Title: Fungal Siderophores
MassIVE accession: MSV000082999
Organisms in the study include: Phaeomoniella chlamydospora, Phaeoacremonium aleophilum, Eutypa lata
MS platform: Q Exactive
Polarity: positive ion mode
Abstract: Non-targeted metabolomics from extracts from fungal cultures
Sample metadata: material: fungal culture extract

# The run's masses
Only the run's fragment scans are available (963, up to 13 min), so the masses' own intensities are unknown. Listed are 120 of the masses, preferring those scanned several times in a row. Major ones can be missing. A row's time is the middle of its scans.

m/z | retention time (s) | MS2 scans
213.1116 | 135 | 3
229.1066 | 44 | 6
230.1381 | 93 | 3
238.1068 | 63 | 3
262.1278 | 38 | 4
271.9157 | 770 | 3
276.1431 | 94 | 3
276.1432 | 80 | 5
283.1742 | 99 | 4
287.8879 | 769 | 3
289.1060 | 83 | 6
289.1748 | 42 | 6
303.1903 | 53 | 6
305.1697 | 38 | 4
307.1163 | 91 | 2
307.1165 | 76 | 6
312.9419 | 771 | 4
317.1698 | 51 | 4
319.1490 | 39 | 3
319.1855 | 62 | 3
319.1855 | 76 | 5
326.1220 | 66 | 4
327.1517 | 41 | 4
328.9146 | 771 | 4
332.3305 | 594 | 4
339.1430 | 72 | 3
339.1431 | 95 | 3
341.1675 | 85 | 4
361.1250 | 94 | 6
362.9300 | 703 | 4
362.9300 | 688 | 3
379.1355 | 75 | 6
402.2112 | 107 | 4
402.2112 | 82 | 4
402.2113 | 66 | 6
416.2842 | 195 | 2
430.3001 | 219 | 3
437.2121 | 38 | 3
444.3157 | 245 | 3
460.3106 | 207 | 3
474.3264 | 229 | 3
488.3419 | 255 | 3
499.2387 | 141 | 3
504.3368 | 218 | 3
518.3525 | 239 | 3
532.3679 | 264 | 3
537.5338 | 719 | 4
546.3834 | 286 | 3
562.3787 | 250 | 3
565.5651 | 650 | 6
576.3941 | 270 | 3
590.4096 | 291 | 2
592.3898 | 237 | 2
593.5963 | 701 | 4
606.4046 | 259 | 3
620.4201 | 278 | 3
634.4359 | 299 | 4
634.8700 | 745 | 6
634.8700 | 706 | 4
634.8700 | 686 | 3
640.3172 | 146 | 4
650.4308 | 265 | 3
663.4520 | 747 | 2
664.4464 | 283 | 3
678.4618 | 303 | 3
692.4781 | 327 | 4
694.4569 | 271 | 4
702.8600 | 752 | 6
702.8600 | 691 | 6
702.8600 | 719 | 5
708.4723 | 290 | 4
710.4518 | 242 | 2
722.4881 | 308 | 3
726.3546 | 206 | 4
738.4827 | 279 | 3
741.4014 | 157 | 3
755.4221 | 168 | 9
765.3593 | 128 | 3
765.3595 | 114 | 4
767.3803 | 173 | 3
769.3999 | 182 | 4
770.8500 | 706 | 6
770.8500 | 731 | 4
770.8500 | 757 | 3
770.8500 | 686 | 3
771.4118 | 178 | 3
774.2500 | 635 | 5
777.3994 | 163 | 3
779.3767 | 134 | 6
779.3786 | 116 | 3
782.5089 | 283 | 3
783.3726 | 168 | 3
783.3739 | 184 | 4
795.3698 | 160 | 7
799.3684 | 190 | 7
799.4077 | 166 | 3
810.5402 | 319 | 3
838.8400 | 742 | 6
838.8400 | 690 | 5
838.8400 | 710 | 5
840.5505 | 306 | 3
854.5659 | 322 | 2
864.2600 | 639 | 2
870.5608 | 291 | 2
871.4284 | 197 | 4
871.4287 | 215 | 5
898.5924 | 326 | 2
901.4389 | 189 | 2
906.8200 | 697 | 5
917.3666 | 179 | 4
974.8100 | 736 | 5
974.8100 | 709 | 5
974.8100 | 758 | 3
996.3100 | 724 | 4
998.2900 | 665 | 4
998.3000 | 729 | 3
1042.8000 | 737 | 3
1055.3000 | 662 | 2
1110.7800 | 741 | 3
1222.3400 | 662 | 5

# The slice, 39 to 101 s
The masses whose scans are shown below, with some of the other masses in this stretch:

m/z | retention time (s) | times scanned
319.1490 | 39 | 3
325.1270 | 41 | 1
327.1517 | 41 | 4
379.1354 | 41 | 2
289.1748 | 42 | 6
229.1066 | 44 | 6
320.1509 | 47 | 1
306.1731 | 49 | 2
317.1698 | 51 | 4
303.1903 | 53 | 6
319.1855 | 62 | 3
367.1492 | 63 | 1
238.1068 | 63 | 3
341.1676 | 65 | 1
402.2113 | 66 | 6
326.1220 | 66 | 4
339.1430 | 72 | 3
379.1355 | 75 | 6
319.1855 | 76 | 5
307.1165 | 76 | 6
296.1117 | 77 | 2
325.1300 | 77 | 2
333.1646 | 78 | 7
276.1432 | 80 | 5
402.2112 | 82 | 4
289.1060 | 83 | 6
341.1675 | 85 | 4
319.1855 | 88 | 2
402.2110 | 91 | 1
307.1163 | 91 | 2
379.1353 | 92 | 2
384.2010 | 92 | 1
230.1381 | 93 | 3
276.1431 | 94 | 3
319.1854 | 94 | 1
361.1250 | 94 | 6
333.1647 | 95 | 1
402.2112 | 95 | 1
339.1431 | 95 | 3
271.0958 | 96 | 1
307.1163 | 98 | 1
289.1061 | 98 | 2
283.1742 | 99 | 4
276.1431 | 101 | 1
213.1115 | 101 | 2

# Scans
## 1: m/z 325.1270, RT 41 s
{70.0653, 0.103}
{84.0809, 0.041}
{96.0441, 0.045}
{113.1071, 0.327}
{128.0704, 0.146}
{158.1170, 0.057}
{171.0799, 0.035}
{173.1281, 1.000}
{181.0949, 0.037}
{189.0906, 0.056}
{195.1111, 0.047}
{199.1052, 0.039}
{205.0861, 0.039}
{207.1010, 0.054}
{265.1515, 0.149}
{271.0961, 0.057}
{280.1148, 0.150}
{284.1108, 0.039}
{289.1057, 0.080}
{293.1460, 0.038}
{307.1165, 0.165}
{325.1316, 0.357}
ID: Precursor loses H2O to 307.1165. By mass alone: 173.1281 C8H17N2O2+, 158.1170 C8H16NO2+, 128.0704 C6H10NO2+, 113.1071 C6H13N2+, 70.0653 C4H8N+. No confident formula. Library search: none.

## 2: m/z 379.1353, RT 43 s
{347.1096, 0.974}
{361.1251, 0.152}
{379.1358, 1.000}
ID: Tentative composition C17H24NaO8+.
Annotated peaks:
m/z 347.1096 C16H20NaO7+ loss of CH4O
m/z 361.1251 C17H22NaO7+ loss of H2O
m/z 379.1358 precursor

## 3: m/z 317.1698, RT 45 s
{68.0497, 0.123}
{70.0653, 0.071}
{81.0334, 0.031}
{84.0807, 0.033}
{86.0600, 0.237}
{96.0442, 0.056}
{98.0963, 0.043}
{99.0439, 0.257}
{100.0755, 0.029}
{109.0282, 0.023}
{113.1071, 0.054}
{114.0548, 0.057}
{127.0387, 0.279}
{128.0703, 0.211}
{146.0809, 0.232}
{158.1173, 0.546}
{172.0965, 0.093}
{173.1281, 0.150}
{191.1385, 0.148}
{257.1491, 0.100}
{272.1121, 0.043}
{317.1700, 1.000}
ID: C14H25N2O6+; most likely C14H24N2O6 as [M+H]+. No structure assigned. Likely class: Carboxylic acids and derivatives.
Annotated peaks:
m/z 68.0497 C4H6N+
m/z 70.0653 C4H8N+
m/z 81.0334 C5H5O+
m/z 84.0807 C5H10N+
m/z 86.0600 C4H8NO+
m/z 96.0442 C5H6NO+
m/z 98.0963 C6H12N+
m/z 99.0439 C5H7O2+
m/z 100.0755 C5H10NO+
m/z 109.0282 C6H5O2+
m/z 113.1071 C6H13N2+
m/z 114.0548 C5H8NO2+
m/z 127.0387 C6H7O3+
m/z 128.0703 C6H10NO2+
m/z 146.0809 C6H12NO3+
m/z 158.1173 C8H16NO2+
m/z 172.0965 C8H14NO3+
m/z 173.1281 C8H17N2O2+
m/z 191.1385 C8H19N2O3+
m/z 257.1491 C12H21N2O4+ loss of C2H4O2
m/z 272.1121 C12H18NO6+ loss of C2H7N
m/z 317.1700 precursor

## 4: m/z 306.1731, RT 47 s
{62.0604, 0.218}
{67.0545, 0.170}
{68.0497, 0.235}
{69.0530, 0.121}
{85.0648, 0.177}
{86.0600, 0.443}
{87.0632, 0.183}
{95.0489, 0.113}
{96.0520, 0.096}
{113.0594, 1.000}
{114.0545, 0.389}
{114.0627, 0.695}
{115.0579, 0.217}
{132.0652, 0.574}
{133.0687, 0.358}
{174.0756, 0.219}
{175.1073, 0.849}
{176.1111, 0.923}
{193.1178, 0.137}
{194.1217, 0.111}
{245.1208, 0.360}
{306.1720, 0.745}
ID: By mass alone: 174.0756 C7H12NO4+, 132.0652 C5H10NO3+, 114.0545 C5H8NO2+, 113.0594 C6H9O2+, 95.0489 C6H7O+, 86.0600 C4H8NO+, 85.0648 C5H9O+, 68.0497 C4H6N+, 67.0545 C5H7+, 62.0604 C2H8NO+. No confident formula. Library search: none.

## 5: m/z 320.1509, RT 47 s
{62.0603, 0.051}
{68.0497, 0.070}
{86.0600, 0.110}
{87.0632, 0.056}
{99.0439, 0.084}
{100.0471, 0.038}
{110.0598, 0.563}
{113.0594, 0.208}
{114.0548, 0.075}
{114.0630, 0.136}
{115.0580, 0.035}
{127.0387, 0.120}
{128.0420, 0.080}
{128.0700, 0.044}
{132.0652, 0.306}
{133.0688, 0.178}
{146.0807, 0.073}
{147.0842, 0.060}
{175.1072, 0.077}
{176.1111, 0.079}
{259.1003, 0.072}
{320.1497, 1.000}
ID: By mass alone: 146.0807 C6H12NO3+, 132.0652 C5H10NO3+, 128.0700 C6H10NO2+, 127.0387 C6H7O3+, 114.0548 C5H8NO2+, 113.0594 C6H9O2+, 110.0598 C6H8NO+, 99.0439 C5H7O2+, 86.0600 C4H8NO+, 68.0497 C4H6N+, 62.0603 C2H8NO+. No confident formula. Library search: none.

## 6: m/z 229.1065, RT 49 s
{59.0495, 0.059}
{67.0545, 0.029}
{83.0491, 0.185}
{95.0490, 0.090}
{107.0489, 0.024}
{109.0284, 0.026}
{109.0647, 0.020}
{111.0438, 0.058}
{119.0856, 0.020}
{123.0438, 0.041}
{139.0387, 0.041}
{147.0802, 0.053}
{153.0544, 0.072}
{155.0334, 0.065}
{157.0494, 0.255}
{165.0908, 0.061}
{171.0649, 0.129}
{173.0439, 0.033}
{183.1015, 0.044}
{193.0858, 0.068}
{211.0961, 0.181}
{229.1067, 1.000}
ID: C11H17O5+; most likely C11H16O5 as [M+H]+. No structure assigned.
Annotated peaks:
m/z 59.0495 C3H7O+
m/z 67.0545 C5H7+
m/z 83.0491 C5H7O+
m/z 95.0490 C6H7O+
m/z 107.0489 C7H7O+
m/z 109.0284 C6H5O2+
m/z 109.0647 C7H9O+
m/z 111.0438 C6H7O2+
m/z 119.0856 C9H11+
m/z 123.0438 C7H7O2+
m/z 139.0387 C7H7O3+ loss of C4H10O2
m/z 147.0802 C10H11O+
m/z 153.0544 C8H9O3+ loss of C3H8O2
m/z 155.0334 C7H7O4+ loss of C4H10O
m/z 157.0494 C7H9O4+ loss of C4H8O
m/z 165.0908 C10H13O2+ loss of CH2O2 + H2O
m/z 171.0649 C8H11O4+ loss of C3H6O
m/z 173.0439 C7H9O5+ loss of C4H8
m/z 183.1015 C10H15O3+ loss of CH2O2
m/z 193.0858 C11H13O3+ loss of 2 H2O
m/z 211.0961 C11H15O4+ loss of H2O
m/z 229.1067 precursor

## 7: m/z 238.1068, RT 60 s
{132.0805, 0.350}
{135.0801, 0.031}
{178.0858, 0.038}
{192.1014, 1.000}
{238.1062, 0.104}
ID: C12H16NO4+; most likely C12H15NO4 as [M+H]+. No structure assigned. Likely class: Carboxylic acids and derivatives.
Annotated peaks:
m/z 132.0805 C9H10N+
m/z 192.1014 C11H14NO2+ loss of CH2O2
m/z 238.1062 precursor
Structure candidates for C12H15NO4 [M+H]+, most likely first:
2-(2-carboxyethylamino)-3-phenylpropanoic acid, O=C(O)CCNC(Cc1ccccc1)C(=O)O (in silico), p=22%
none of these, p=78%

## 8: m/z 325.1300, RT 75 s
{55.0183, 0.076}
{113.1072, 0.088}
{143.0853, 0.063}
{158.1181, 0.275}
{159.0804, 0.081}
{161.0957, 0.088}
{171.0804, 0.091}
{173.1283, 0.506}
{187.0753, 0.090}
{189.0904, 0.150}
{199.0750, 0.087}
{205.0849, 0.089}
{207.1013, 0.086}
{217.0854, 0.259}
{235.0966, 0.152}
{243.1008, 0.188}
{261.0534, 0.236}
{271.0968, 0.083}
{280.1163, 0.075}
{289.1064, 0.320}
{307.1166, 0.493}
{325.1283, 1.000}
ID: Probably not a sample metabolite as such: calcium adduct ion, CaC13H23N3O4+.

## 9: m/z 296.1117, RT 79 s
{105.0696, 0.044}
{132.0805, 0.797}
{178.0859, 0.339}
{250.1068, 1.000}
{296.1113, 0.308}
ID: C14H18NO6+; most likely C14H17NO6 as [M+H]+. No structure assigned. Likely class: Carboxylic acids and derivatives.
Annotated peaks:
m/z 105.0696 C8H9+
m/z 132.0805 C9H10N+
m/z 178.0859 C10H12NO2+
m/z 250.1068 C13H16NO4+ loss of CH2O2
m/z 296.1113 precursor

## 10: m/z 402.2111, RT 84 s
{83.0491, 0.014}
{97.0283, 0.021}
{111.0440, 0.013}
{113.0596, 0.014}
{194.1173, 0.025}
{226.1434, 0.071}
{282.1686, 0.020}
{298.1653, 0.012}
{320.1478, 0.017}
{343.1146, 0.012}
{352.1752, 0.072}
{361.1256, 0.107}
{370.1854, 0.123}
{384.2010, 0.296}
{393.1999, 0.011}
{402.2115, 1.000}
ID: C19H32NO8+; most likely C19H31NO8 as [M+H]+. No structure assigned.
Annotated peaks:
m/z 83.0491 C5H7O+
m/z 97.0283 C5H5O2+
m/z 111.0440 C6H7O2+
m/z 113.0596 C6H9O2+
m/z 194.1173 C11H16NO2+
m/z 226.1434 C12H20NO3+
m/z 282.1686 C15H24NO4+
m/z 320.1478 C17H22NO5+
m/z 352.1752 C18H26NO6+
m/z 370.1854 C18H28NO7+ loss of CH4O
m/z 384.2010 C19H30NO7+ loss of H2O
m/z 402.2115 precursor

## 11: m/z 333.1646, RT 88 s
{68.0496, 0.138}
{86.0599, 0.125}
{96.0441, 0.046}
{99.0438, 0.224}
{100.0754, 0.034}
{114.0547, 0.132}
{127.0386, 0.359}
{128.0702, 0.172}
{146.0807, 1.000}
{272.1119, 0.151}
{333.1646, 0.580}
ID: By mass alone: 146.0807 C6H12NO3+, 128.0702 C6H10NO2+, 127.0386 C6H7O3+, 114.0547 C5H8NO2+, 99.0438 C5H7O2+, 86.0599 C4H8NO+, 68.0496 C4H6N+. No confident formula. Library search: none.

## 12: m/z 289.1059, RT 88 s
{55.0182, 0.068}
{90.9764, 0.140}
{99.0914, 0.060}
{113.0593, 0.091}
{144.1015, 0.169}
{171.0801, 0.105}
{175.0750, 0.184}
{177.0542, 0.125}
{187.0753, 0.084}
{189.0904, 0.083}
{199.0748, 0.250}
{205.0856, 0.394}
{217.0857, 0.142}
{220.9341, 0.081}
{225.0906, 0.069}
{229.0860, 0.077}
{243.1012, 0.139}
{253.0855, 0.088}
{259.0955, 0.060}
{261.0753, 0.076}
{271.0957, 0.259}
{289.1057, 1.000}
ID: Ion formula C16H17O5+; adduct and structure open.
Annotated peaks:
m/z 55.0182 C3H3O+
m/z 113.0593 C6H9O2+
m/z 171.0801 C12H11O+
m/z 175.0750 C11H11O2+
m/z 177.0542 C10H9O3+
m/z 187.0753 C12H11O2+
m/z 189.0904 C12H13O2+
m/z 199.0748 C13H11O2+ loss of C3H6O3
m/z 205.0856 C12H13O3+ loss of C4H4O2
m/z 217.0857 C13H13O3+ loss of C3H4O2
m/z 225.0906 C15H13O2+ loss of CH2O2 + H2O
m/z 229.0860 C14H13O3+ loss of C2H4O2
m/z 243.1012 C15H15O3+ loss of CH2O2
m/z 253.0855 C16H13O3+ loss of 2 H2O
m/z 259.0955 C15H15O4+ loss of CH2O
m/z 261.0753 C14H13O5+ loss of C2H4
m/z 271.0957 C16H15O4+ loss of H2O
m/z 289.1057 precursor

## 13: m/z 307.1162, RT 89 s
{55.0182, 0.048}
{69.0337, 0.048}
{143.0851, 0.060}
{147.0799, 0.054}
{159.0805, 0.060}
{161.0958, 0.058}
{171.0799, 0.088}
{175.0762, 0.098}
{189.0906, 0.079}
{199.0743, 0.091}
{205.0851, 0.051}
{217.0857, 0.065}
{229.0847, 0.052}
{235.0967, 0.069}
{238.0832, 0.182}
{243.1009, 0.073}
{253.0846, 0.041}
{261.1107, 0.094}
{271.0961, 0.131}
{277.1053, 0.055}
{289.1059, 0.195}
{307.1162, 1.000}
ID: Ion formula C16H19O6+; adduct and structure open.
Annotated peaks:
m/z 55.0182 C3H3O+
m/z 69.0337 C4H5O+
m/z 143.0851 C11H11+
m/z 147.0799 C10H11O+
m/z 159.0805 C11H11O+
m/z 161.0958 C11H13O+
m/z 171.0799 C12H11O+
m/z 189.0906 C12H13O2+
m/z 199.0743 C13H11O2+
m/z 205.0851 C12H13O3+
m/z 217.0857 C13H13O3+ loss of C3H6O3
m/z 229.0847 C14H13O3+ loss of C2H6O3
m/z 235.0967 C13H15O4+ loss of C3H4O2
m/z 238.0832 C12H14O5+•
m/z 243.1009 C15H15O3+ loss of CH2O2 + H2O
m/z 253.0846 C16H13O3+ loss of 3 H2O
m/z 261.1107 C15H17O4+ loss of CH2O2
m/z 271.0961 C16H15O4+ loss of 2 H2O
m/z 289.1059 C16H17O5+ loss of H2O
m/z 307.1162 precursor

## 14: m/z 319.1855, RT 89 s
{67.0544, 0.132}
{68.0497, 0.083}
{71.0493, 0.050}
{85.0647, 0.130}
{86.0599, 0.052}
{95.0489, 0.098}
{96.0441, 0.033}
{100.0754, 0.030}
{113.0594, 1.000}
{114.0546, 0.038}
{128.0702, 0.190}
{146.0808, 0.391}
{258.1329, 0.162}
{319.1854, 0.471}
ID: Tentative composition C14H27N2O6+.
Annotated peaks:
m/z 67.0544 C5H7+
m/z 68.0497 C4H6N+
m/z 71.0493 C4H7O+
m/z 85.0647 C5H9O+
m/z 86.0599 C4H8NO+
m/z 95.0489 C6H7O+
m/z 113.0594 C6H9O2+
m/z 128.0702 C6H10NO2+
m/z 146.0808 C6H12NO3+
m/z 258.1329 C12H20NO5+ loss of C2H7NO
m/z 319.1854 precursor

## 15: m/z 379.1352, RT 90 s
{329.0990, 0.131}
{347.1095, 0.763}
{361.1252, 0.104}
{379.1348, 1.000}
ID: Tentative composition C17H24NaO8+.
Annotated peaks:
m/z 347.1095 C16H20NaO7+ loss of CH4O
m/z 361.1252 C17H22NaO7+ loss of H2O
m/z 379.1348 precursor

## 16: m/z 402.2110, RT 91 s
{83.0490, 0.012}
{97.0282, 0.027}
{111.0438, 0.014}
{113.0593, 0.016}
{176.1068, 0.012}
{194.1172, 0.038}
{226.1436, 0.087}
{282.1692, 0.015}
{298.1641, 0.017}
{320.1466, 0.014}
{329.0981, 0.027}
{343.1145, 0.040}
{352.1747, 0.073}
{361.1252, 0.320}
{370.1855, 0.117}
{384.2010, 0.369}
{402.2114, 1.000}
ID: Tentative composition C19H32NO8+.
Annotated peaks:
m/z 97.0282 C5H5O2+
m/z 113.0593 C6H9O2+
m/z 194.1172 C11H16NO2+
m/z 226.1436 C12H20NO3+
m/z 282.1692 C15H24NO4+
m/z 298.1641 C15H24NO5+
m/z 352.1747 C18H26NO6+
m/z 370.1855 C18H28NO7+ loss of CH4O
m/z 384.2010 C19H30NO7+ loss of H2O
m/z 402.2114 precursor

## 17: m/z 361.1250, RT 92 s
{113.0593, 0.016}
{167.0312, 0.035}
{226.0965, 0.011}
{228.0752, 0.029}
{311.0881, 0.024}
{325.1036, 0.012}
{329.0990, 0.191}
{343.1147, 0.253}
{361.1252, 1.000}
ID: C17H22NaO7+; most likely C17H22O7 as [M+Na]+. No structure assigned.
Annotated peaks:
m/z 113.0593 C6H9O2+
m/z 167.0312 C6H8NaO4+
m/z 228.0752 C12H13NaO3+•
m/z 329.0990 C16H18NaO6+ loss of CH4O
m/z 343.1147 C17H20NaO6+ loss of H2O
m/z 361.1252 precursor

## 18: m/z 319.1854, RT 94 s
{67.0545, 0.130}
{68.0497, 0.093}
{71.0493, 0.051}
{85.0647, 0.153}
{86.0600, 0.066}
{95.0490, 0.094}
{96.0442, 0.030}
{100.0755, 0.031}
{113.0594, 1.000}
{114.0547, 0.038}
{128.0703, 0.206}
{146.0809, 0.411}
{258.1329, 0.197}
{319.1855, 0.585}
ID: Tentative composition C14H27N2O6+.
Annotated peaks:
m/z 67.0545 C5H7+
m/z 68.0497 C4H6N+
m/z 71.0493 C4H7O+
m/z 85.0647 C5H9O+
m/z 86.0600 C4H8NO+
m/z 95.0490 C6H7O+
m/z 113.0594 C6H9O2+
m/z 128.0703 C6H10NO2+
m/z 146.0809 C6H12NO3+
m/z 258.1329 C12H20NO5+ loss of C2H7NO
m/z 319.1855 precursor

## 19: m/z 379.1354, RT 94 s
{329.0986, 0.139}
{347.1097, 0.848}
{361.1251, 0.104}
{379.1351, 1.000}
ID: Tentative composition C17H24NaO8+.
Annotated peaks:
m/z 347.1097 C16H20NaO7+ loss of CH4O
m/z 361.1251 C17H22NaO7+ loss of H2O
m/z 379.1351 precursor

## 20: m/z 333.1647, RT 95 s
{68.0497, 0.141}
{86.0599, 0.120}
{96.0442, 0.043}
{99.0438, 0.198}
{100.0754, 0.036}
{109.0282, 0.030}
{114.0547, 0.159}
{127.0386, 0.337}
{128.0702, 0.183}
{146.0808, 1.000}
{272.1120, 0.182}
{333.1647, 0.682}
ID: By mass alone: 146.0808 C6H12NO3+, 128.0702 C6H10NO2+, 127.0386 C6H7O3+, 114.0547 C5H8NO2+, 99.0438 C5H7O2+, 86.0599 C4H8NO+, 68.0497 C4H6N+. No confident formula. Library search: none.

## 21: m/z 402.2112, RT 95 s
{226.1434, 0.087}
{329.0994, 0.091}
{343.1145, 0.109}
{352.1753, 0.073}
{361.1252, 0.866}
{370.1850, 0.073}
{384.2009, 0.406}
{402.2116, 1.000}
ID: Tentative composition C19H32NO8+.

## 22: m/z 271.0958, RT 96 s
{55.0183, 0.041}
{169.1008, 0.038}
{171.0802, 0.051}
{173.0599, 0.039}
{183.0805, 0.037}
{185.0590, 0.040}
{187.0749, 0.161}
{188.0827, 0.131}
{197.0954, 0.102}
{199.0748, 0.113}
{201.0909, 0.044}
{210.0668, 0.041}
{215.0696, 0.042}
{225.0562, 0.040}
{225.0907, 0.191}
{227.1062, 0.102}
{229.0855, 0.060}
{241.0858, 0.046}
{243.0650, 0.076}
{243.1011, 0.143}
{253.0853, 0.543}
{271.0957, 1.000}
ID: Ion formula C16H15O4+; adduct and structure open.
Annotated peaks:
m/z 55.0183 C3H3O+
m/z 169.1008 C13H13+
m/z 171.0802 C12H11O+
m/z 173.0599 C11H9O2+ loss of C5H6O2
m/z 183.0805 C13H11O+ loss of C3H4O3
m/z 185.0590 C12H9O2+ loss of C4H6O2
m/z 187.0749 C12H11O2+ loss of C4H4O2
m/z 188.0827 C12H12O2+•
m/z 197.0954 C14H13O+ loss of C2H2O3
m/z 199.0748 C13H11O2+ loss of C3H4O2
m/z 201.0909 C13H13O2+ loss of C3H2O2
m/z 215.0696 C13H11O3+ loss of C3H4O
m/z 225.0907 C15H13O2+ loss of CH2O2
m/z 227.1062 C15H15O2+ loss of CO2
m/z 229.0855 C14H13O3+ loss of C2H2O
m/z 241.0858 C15H13O3+ loss of CH2O
m/z 243.0650 C14H11O4+ loss of C2H4
m/z 243.1011 C15H15O3+ loss of CO
m/z 253.0853 C16H13O3+ loss of H2O
m/z 271.0957 precursor

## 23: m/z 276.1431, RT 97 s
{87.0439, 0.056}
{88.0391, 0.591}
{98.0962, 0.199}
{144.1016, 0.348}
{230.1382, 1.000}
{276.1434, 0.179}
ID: C12H22NO6+; most likely C12H21NO6 as [M+H]+. No structure assigned. Likely class: Carboxylic acids and derivatives.
Annotated peaks:
m/z 87.0439 C4H7O2+
m/z 88.0391 C3H6NO2+
m/z 98.0962 C6H12N+
m/z 144.1016 C7H14NO2+
m/z 230.1382 C11H20NO4+ loss of CH2O2
m/z 276.1434 precursor

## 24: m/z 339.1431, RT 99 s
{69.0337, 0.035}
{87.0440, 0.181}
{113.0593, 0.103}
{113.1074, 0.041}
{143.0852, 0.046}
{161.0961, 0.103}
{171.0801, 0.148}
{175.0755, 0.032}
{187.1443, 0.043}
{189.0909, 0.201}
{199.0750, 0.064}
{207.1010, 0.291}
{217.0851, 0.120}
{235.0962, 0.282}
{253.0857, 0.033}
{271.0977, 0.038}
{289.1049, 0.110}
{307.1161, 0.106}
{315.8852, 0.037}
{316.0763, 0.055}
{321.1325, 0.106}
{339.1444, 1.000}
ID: Elutes with scan 17, and together they fit one molecule, C17H22O7, as [M+Na]+ there and [M+H]+ here. That would make the ion C17H23O7+.
Annotated peaks:
m/z 69.0337 C4H5O+
m/z 87.0440 C4H7O2+
m/z 113.0593 C6H9O2+
m/z 143.0852 C11H11+
m/z 161.0961 C11H13O+
m/z 171.0801 C12H11O+
m/z 175.0755 C11H11O2+
m/z 189.0909 C12H13O2+
m/z 207.1010 C12H15O3+
m/z 217.0851 C13H13O3+
m/z 235.0962 C13H15O4+
m/z 253.0857 C16H13O3+
m/z 307.1161 C16H19O6+ loss of CH4O
m/z 321.1325 C17H21O6+ loss of H2O
m/z 339.1444 precursor

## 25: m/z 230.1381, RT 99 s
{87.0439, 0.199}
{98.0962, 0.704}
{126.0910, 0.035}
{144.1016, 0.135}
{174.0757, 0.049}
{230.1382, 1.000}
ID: Ion formula C11H20NO4+; adduct and structure open.
Annotated peaks:
m/z 87.0439 C4H7O2+
m/z 98.0962 C6H12N+
m/z 126.0910 C7H12NO+
m/z 144.1016 C7H14NO2+ loss of C4H6O2
m/z 174.0757 C7H12NO4+ loss of C4H8
m/z 230.1382 precursor

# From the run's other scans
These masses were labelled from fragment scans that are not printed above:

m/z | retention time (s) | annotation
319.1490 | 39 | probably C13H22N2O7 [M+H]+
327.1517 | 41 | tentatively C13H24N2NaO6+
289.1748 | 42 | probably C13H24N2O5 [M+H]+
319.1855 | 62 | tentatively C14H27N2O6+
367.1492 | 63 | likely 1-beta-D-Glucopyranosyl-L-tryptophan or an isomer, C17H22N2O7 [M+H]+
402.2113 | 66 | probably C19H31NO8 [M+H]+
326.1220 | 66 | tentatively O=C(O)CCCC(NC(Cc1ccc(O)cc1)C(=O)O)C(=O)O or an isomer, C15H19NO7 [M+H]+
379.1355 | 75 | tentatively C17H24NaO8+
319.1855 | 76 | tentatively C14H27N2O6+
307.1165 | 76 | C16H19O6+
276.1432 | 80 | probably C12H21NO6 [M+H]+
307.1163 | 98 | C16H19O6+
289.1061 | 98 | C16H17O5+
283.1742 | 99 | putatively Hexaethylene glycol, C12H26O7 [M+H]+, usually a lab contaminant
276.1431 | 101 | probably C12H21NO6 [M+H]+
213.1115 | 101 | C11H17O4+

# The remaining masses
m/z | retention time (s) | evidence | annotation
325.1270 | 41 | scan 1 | unknown
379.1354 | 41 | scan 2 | tentatively C17H24NaO8+
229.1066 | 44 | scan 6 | probably C11H16O5 [M+H]+
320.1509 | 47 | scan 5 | unknown
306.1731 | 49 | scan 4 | unknown
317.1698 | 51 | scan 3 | probably C14H24N2O6 [M+H]+
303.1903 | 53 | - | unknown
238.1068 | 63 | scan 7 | probably C12H15NO4 [M+H]+
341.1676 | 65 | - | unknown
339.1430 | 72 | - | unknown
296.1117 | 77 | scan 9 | probably C14H17NO6 [M+H]+
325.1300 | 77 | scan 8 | probably a calcium adduct ion
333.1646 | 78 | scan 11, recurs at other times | unknown (perhaps background, or a peak's tail)
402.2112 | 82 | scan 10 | probably C19H31NO8 [M+H]+
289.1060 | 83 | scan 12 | C16H17O5+
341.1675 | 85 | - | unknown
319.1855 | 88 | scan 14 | tentatively C14H27N2O6+
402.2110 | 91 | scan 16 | tentatively C19H32NO8+
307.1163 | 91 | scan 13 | C16H19O6+
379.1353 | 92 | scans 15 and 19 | tentatively C17H24NaO8+
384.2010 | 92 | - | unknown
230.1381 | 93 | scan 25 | C11H20NO4+
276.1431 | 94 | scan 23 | probably C12H21NO6 [M+H]+
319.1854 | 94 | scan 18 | tentatively C14H27N2O6+
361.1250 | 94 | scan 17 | probably C17H22O7 [M+Na]+
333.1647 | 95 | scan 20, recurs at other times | unknown (perhaps background, or a peak's tail)
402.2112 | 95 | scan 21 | tentatively C19H32NO8+
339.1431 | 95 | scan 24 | C17H23O7+
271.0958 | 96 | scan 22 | C16H15O4+